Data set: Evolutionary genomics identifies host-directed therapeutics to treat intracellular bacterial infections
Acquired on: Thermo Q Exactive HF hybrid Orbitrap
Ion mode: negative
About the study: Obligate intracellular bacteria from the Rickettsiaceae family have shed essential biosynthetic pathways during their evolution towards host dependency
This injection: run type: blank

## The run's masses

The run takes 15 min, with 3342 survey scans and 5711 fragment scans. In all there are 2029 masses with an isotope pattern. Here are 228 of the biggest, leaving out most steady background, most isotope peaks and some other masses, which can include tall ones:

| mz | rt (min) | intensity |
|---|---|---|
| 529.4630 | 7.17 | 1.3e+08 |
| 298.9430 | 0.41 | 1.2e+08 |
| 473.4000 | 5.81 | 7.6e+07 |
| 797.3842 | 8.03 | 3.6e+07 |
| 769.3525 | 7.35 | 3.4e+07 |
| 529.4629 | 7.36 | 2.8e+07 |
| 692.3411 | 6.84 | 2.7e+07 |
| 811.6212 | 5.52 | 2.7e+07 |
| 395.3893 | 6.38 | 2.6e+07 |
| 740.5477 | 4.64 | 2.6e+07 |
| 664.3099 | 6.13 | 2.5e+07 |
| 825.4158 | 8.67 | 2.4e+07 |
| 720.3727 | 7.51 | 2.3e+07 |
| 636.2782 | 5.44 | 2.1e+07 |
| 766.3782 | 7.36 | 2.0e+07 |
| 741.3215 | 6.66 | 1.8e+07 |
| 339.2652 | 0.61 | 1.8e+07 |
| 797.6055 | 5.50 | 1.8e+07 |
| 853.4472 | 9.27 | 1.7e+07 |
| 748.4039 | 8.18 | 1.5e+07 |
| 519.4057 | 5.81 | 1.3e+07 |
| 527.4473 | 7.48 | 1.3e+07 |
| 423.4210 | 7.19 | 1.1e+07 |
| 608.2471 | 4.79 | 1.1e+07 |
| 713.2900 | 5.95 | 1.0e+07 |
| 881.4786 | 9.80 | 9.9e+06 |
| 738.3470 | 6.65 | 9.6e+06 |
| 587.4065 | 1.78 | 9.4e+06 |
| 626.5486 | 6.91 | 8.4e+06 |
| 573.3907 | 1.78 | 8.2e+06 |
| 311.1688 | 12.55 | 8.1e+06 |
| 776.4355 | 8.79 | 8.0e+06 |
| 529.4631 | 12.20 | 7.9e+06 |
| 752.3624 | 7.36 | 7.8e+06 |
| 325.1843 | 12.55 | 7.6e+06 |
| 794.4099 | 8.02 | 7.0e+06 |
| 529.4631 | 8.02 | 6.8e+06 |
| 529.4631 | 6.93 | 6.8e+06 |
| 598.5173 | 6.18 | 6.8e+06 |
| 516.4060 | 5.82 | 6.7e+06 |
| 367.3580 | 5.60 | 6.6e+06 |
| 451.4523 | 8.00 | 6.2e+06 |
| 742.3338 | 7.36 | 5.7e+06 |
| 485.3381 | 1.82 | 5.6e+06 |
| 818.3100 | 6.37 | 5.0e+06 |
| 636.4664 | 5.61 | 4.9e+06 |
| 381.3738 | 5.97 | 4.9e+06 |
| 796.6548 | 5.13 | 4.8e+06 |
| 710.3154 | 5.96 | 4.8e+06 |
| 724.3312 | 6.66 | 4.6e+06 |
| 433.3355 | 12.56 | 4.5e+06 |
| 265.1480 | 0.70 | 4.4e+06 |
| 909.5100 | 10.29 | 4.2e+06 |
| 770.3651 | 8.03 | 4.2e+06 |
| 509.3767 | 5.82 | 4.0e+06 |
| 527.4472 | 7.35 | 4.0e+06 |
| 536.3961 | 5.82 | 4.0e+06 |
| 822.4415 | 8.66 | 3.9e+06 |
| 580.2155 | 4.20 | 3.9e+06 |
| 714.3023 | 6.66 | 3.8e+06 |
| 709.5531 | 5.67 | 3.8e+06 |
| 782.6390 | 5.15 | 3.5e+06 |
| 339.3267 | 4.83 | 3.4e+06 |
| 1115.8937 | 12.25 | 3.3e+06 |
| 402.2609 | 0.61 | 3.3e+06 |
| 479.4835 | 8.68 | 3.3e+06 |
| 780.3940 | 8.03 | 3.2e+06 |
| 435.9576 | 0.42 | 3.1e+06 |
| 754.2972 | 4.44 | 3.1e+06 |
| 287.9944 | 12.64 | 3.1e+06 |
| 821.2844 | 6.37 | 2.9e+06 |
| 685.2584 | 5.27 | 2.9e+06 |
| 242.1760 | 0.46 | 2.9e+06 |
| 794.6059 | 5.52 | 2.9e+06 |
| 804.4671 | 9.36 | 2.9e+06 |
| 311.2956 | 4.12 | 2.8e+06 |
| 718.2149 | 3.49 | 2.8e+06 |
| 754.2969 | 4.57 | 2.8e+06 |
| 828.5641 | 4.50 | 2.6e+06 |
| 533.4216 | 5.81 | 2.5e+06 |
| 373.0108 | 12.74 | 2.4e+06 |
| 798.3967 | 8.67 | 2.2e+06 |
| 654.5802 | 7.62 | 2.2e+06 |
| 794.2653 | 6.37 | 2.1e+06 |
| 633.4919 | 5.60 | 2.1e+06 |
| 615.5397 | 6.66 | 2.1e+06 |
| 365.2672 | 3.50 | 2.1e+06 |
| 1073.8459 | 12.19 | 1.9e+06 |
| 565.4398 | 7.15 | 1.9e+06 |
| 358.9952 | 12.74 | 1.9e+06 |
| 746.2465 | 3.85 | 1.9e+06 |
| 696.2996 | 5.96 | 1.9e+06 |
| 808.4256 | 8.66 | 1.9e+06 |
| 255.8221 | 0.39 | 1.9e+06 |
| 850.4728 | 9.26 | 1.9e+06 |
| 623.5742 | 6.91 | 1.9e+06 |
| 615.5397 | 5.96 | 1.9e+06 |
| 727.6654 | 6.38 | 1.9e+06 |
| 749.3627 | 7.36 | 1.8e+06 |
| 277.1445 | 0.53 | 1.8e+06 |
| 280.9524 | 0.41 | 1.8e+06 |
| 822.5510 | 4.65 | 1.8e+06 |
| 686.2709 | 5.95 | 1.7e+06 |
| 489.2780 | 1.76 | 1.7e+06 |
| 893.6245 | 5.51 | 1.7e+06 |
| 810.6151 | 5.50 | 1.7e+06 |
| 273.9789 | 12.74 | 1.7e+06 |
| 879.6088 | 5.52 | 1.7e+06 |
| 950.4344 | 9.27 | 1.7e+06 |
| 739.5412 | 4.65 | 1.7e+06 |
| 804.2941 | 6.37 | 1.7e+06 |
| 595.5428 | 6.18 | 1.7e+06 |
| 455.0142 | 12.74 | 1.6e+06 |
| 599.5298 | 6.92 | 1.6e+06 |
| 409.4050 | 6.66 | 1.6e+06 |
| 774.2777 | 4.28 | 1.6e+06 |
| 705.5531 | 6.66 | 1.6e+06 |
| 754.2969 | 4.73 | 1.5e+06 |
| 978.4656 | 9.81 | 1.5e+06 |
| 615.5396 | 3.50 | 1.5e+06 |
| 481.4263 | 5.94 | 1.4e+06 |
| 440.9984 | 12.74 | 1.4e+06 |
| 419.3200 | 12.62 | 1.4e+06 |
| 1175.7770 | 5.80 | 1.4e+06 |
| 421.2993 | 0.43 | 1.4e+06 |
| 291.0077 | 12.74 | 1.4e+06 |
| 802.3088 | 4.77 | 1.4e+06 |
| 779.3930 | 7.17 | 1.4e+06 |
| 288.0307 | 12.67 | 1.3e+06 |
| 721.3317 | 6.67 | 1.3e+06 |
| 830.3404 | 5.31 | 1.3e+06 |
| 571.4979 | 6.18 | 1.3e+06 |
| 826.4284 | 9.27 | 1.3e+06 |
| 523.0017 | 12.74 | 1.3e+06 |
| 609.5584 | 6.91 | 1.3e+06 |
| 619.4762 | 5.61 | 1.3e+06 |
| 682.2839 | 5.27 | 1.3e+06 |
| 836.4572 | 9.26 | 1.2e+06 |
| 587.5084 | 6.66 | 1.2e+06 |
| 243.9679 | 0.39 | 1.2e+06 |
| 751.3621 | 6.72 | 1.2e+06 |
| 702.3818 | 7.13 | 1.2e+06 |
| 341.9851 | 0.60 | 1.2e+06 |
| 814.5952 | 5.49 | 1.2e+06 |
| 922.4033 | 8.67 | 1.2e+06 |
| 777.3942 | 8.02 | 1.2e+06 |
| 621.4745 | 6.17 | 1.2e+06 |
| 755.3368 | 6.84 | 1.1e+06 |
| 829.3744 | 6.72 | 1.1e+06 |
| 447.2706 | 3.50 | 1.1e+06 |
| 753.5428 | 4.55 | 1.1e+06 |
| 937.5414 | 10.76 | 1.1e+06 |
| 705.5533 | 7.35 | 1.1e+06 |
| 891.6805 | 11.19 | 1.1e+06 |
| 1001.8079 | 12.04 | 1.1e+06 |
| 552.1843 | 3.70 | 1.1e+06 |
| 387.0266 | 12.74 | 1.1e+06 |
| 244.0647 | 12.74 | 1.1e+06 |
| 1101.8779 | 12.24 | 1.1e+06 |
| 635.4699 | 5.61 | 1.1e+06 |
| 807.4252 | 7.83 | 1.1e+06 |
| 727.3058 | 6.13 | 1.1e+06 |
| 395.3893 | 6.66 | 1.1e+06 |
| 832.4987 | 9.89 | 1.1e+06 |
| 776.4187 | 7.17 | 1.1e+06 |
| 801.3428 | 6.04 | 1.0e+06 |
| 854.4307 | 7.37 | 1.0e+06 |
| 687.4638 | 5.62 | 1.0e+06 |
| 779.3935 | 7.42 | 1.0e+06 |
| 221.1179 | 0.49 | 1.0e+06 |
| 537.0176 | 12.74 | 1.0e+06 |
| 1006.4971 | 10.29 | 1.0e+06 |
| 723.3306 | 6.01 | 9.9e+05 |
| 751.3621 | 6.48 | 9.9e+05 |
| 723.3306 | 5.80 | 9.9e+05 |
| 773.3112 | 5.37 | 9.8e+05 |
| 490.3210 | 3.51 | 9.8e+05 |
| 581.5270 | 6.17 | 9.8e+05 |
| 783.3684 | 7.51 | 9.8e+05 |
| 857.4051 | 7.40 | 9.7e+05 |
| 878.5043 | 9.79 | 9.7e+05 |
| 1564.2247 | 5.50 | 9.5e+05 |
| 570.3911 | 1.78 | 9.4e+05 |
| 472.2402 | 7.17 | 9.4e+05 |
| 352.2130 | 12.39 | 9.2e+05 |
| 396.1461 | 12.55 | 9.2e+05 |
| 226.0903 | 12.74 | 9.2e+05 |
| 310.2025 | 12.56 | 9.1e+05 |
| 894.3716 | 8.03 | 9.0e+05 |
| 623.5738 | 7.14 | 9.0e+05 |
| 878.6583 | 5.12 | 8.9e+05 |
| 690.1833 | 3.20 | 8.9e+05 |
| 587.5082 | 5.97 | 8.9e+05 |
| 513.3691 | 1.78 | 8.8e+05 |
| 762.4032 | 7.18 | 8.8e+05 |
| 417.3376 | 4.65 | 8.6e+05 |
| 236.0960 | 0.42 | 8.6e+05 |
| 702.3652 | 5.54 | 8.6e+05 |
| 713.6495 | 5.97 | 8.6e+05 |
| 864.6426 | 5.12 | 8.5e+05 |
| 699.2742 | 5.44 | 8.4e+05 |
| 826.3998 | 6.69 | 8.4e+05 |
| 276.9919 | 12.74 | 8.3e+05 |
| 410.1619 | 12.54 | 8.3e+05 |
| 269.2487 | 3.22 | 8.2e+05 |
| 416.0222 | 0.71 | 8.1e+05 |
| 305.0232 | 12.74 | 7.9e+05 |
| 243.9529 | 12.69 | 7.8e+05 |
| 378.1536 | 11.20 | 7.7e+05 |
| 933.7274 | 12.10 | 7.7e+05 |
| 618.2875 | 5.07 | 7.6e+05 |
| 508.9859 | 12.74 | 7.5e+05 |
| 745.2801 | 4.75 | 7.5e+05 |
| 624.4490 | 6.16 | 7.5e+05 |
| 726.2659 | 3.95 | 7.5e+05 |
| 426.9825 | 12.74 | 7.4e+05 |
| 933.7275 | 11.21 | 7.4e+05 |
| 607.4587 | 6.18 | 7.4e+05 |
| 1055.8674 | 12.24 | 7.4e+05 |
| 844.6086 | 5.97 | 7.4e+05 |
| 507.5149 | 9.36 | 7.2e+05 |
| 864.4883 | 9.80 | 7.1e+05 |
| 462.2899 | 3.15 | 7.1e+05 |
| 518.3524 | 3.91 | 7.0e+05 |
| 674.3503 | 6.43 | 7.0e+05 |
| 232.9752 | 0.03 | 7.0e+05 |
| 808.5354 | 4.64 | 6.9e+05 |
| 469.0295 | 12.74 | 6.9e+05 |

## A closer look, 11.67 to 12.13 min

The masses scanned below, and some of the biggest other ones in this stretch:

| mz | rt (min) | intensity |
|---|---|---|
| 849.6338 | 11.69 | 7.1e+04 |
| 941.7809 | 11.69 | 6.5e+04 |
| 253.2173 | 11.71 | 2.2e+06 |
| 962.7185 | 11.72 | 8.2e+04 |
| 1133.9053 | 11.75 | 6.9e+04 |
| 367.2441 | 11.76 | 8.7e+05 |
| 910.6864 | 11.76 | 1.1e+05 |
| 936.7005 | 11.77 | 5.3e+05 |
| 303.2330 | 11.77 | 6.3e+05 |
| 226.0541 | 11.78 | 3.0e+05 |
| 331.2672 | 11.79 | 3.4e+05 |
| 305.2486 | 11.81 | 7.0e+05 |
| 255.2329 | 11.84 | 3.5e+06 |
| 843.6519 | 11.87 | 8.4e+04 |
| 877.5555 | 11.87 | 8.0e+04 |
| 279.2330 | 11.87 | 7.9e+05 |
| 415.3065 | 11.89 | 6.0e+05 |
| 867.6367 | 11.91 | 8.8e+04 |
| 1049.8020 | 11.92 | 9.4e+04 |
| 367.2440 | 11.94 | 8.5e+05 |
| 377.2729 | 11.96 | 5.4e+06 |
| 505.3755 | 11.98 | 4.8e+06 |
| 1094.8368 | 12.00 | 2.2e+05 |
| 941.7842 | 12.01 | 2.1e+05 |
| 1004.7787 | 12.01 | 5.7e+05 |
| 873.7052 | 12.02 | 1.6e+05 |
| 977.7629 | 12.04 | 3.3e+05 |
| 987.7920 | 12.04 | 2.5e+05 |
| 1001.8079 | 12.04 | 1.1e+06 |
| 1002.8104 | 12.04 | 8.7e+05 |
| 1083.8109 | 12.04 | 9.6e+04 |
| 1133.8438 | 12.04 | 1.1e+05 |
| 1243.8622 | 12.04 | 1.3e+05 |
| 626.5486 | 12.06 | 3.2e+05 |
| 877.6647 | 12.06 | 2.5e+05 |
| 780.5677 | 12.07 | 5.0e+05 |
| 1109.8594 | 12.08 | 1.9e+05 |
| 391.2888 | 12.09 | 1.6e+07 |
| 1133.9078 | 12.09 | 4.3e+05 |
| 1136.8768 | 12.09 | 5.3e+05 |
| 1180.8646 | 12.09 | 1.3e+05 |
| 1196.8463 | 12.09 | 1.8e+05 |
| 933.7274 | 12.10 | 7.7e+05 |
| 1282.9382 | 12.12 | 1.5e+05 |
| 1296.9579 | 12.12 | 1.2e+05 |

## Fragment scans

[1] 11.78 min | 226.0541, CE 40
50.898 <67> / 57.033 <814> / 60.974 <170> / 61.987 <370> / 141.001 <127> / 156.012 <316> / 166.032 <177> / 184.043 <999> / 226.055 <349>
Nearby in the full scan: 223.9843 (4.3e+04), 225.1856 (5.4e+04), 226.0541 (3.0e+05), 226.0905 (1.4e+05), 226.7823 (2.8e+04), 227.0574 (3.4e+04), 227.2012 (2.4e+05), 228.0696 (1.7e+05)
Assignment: Best ion formula, uncertain: C10H12NO3S-. This spectrum alone may not be enough to confirm it.

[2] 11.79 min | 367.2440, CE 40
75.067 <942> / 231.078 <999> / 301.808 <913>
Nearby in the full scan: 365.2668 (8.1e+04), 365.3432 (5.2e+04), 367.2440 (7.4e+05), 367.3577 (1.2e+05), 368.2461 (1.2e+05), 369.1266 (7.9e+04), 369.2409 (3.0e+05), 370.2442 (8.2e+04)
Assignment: Best ion formula, uncertain: C19H40ClO2S-. This ion alone may not settle the call.

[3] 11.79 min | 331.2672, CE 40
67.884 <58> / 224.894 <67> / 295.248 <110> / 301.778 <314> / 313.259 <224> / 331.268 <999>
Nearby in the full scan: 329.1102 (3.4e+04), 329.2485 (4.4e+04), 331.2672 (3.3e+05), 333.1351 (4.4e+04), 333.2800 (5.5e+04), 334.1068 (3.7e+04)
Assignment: Best ion formula, uncertain: C19H39O2S-. This scan alone may not settle the call.

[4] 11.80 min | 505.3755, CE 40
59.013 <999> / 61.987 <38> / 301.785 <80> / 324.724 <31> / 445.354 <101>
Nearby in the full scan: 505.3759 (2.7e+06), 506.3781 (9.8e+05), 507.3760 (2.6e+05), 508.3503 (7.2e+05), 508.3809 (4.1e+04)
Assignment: Mass differences fit C2H4O2 to 445.354. Tentative formulas, best first: C28H49N4O4-, score 0.37. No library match.

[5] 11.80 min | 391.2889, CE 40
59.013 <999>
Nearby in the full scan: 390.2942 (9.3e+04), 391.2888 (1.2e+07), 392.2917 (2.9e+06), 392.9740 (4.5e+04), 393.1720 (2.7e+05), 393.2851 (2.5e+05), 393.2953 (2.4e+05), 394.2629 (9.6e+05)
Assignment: Best ion formula, uncertain: C21H43O4S-. This ion alone may not settle the call.

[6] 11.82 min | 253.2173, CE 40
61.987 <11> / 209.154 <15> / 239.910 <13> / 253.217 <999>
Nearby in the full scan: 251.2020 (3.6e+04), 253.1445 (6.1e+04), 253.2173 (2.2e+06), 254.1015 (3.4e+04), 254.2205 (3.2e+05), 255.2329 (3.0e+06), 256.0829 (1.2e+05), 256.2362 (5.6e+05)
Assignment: Composition C16H29O2-; not identified further.

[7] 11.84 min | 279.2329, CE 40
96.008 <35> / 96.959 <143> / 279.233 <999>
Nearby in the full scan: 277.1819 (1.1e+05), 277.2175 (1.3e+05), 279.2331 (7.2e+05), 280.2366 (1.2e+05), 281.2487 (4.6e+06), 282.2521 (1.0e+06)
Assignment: Composition C18H31O2-; not identified further. This scan alone may not settle the call.

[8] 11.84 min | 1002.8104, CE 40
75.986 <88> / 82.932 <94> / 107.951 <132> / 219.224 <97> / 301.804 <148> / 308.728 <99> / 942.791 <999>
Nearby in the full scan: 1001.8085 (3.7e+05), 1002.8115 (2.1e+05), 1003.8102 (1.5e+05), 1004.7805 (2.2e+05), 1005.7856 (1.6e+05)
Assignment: A weak lead: PE 50:0, C55H110NO8P, [M+CH3COO]-. Confidence 0.57.
Peaks:
  942.791 C55H109NO8P- (C2H4O2 lost)

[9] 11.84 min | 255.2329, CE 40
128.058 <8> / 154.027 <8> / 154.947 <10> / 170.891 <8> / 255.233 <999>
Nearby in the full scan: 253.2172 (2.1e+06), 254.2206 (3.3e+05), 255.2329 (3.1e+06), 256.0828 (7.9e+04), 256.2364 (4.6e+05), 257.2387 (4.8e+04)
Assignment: Best ion formula, uncertain: C16H31O2-.

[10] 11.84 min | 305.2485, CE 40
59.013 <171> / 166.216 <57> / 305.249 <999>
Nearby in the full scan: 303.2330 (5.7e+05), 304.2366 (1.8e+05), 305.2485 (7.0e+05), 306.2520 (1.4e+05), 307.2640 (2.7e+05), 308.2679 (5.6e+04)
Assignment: Best ion formula, uncertain: C20H33O2-. This scan alone may not settle the call.

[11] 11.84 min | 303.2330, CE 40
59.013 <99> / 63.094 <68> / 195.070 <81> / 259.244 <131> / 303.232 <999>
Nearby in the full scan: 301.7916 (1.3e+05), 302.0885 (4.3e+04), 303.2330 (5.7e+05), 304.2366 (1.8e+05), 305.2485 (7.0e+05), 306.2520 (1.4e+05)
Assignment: Composition C20H31O2-; not identified further. May be an in-source fragment.

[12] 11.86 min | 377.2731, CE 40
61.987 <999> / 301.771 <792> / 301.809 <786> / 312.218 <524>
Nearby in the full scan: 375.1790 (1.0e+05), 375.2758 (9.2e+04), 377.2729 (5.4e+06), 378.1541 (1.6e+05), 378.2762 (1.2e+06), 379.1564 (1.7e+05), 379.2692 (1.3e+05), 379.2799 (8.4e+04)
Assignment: Best ion formula, uncertain: C20H41O4S-. This ion alone may not settle the call. Some main peaks are unassigned, so the spectrum may be mixed.

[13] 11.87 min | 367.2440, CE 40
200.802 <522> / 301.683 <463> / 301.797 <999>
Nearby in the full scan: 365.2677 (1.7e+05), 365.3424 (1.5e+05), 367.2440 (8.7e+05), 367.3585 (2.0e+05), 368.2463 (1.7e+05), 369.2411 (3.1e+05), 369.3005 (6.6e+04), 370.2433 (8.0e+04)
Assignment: Best ion formula, uncertain: C19H40ClO2S-. This ion alone may not settle the call.

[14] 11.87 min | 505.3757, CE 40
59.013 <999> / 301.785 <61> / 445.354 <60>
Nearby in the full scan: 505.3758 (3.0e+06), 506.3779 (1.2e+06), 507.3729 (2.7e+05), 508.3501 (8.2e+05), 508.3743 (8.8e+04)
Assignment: Tentative formulas, best first: C28H49N4O4-, score 0.11. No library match.

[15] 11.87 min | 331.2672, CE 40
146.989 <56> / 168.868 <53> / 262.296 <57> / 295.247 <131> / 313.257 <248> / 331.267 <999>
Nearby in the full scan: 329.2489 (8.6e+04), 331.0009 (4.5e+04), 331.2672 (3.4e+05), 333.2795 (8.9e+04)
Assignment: Best ion formula, uncertain: C19H39O2S-. Confidence 0.72.
Peaks:
  331.267 precursor
  313.257 C19H37OS- (H2O lost)
  295.247 C19H35S- (2 H2O lost)

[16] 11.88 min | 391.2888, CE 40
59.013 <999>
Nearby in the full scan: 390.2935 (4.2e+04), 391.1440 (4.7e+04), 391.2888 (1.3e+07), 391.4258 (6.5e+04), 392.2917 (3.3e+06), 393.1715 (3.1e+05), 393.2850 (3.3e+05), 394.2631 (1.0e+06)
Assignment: Best ion formula, uncertain: C21H43O4S-. This ion alone may not settle the call.

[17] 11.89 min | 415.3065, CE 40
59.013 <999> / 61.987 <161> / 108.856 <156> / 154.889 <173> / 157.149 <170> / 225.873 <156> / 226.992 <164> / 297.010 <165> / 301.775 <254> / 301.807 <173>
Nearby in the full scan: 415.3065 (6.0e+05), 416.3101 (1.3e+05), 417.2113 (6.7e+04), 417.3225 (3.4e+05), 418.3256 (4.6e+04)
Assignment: Best ion formula, uncertain: C23H43O6-. This scan alone may not settle the call. Some main peaks are unassigned, so the spectrum may be mixed.

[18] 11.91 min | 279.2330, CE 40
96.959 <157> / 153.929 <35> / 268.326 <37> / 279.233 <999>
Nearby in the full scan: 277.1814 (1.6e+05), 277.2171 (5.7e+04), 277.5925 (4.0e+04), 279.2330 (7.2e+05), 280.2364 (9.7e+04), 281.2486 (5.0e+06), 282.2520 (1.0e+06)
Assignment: Composition C18H31O2-; not identified further. This scan alone may not settle the call.

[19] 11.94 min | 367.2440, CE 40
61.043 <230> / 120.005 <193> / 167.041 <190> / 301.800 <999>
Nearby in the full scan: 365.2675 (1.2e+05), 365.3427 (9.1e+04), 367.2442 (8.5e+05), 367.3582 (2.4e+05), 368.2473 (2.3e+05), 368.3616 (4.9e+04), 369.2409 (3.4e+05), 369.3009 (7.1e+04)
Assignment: Best ion formula, uncertain: C19H40ClO2S-. This ion alone may not settle the call.

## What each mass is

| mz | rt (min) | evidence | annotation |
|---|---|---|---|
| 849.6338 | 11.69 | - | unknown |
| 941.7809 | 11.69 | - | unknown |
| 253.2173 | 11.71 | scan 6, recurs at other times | probably C16H29O2- (perhaps background, or a peak's tail) |
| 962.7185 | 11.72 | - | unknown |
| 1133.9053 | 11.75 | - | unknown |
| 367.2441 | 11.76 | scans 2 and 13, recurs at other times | tentatively C19H40ClO2S- (perhaps background, or a peak's tail) |
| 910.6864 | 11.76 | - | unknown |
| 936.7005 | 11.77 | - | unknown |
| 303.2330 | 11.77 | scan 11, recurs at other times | probably C20H31O2- (perhaps background, or a peak's tail) |
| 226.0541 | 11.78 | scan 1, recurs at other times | tentatively C10H12NO3S- (perhaps background, or a peak's tail) |
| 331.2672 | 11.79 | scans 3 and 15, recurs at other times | tentatively C19H39O2S- (perhaps background, or a peak's tail) |
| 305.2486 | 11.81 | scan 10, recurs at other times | tentatively C20H33O2- (perhaps background, or a peak's tail) |
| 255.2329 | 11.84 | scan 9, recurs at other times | tentatively C16H31O2- (perhaps background, or a peak's tail) |
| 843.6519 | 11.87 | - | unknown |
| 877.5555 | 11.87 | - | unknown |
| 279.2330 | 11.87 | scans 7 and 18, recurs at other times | probably C18H31O2- (perhaps background, or a peak's tail) |
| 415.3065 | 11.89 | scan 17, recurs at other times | tentatively C23H43O6- (the spectrum may be mixed) (perhaps background, or a peak's tail) |
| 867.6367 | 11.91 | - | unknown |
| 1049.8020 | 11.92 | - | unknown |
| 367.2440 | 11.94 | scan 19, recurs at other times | tentatively C19H40ClO2S- (perhaps background, or a peak's tail) |
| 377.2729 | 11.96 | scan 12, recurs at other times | tentatively C20H41O4S- (the spectrum may be mixed) (perhaps background, or a peak's tail) |
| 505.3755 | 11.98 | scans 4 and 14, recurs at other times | unknown (perhaps background, or a peak's tail) |
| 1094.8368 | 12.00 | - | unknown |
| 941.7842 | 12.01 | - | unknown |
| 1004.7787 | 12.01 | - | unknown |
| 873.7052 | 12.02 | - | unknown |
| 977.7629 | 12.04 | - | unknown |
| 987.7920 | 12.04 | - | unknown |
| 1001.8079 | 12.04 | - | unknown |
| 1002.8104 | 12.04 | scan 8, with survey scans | probably an isotope peak of 1001.8079, and not the ion that its scan alone suggests |
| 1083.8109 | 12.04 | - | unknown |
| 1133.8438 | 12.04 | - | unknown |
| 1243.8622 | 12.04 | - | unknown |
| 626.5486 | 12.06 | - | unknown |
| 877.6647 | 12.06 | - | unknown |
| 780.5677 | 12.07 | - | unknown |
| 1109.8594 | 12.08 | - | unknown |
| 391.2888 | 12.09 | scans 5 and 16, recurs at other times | tentatively C21H43O4S- (perhaps background, or a peak's tail) |
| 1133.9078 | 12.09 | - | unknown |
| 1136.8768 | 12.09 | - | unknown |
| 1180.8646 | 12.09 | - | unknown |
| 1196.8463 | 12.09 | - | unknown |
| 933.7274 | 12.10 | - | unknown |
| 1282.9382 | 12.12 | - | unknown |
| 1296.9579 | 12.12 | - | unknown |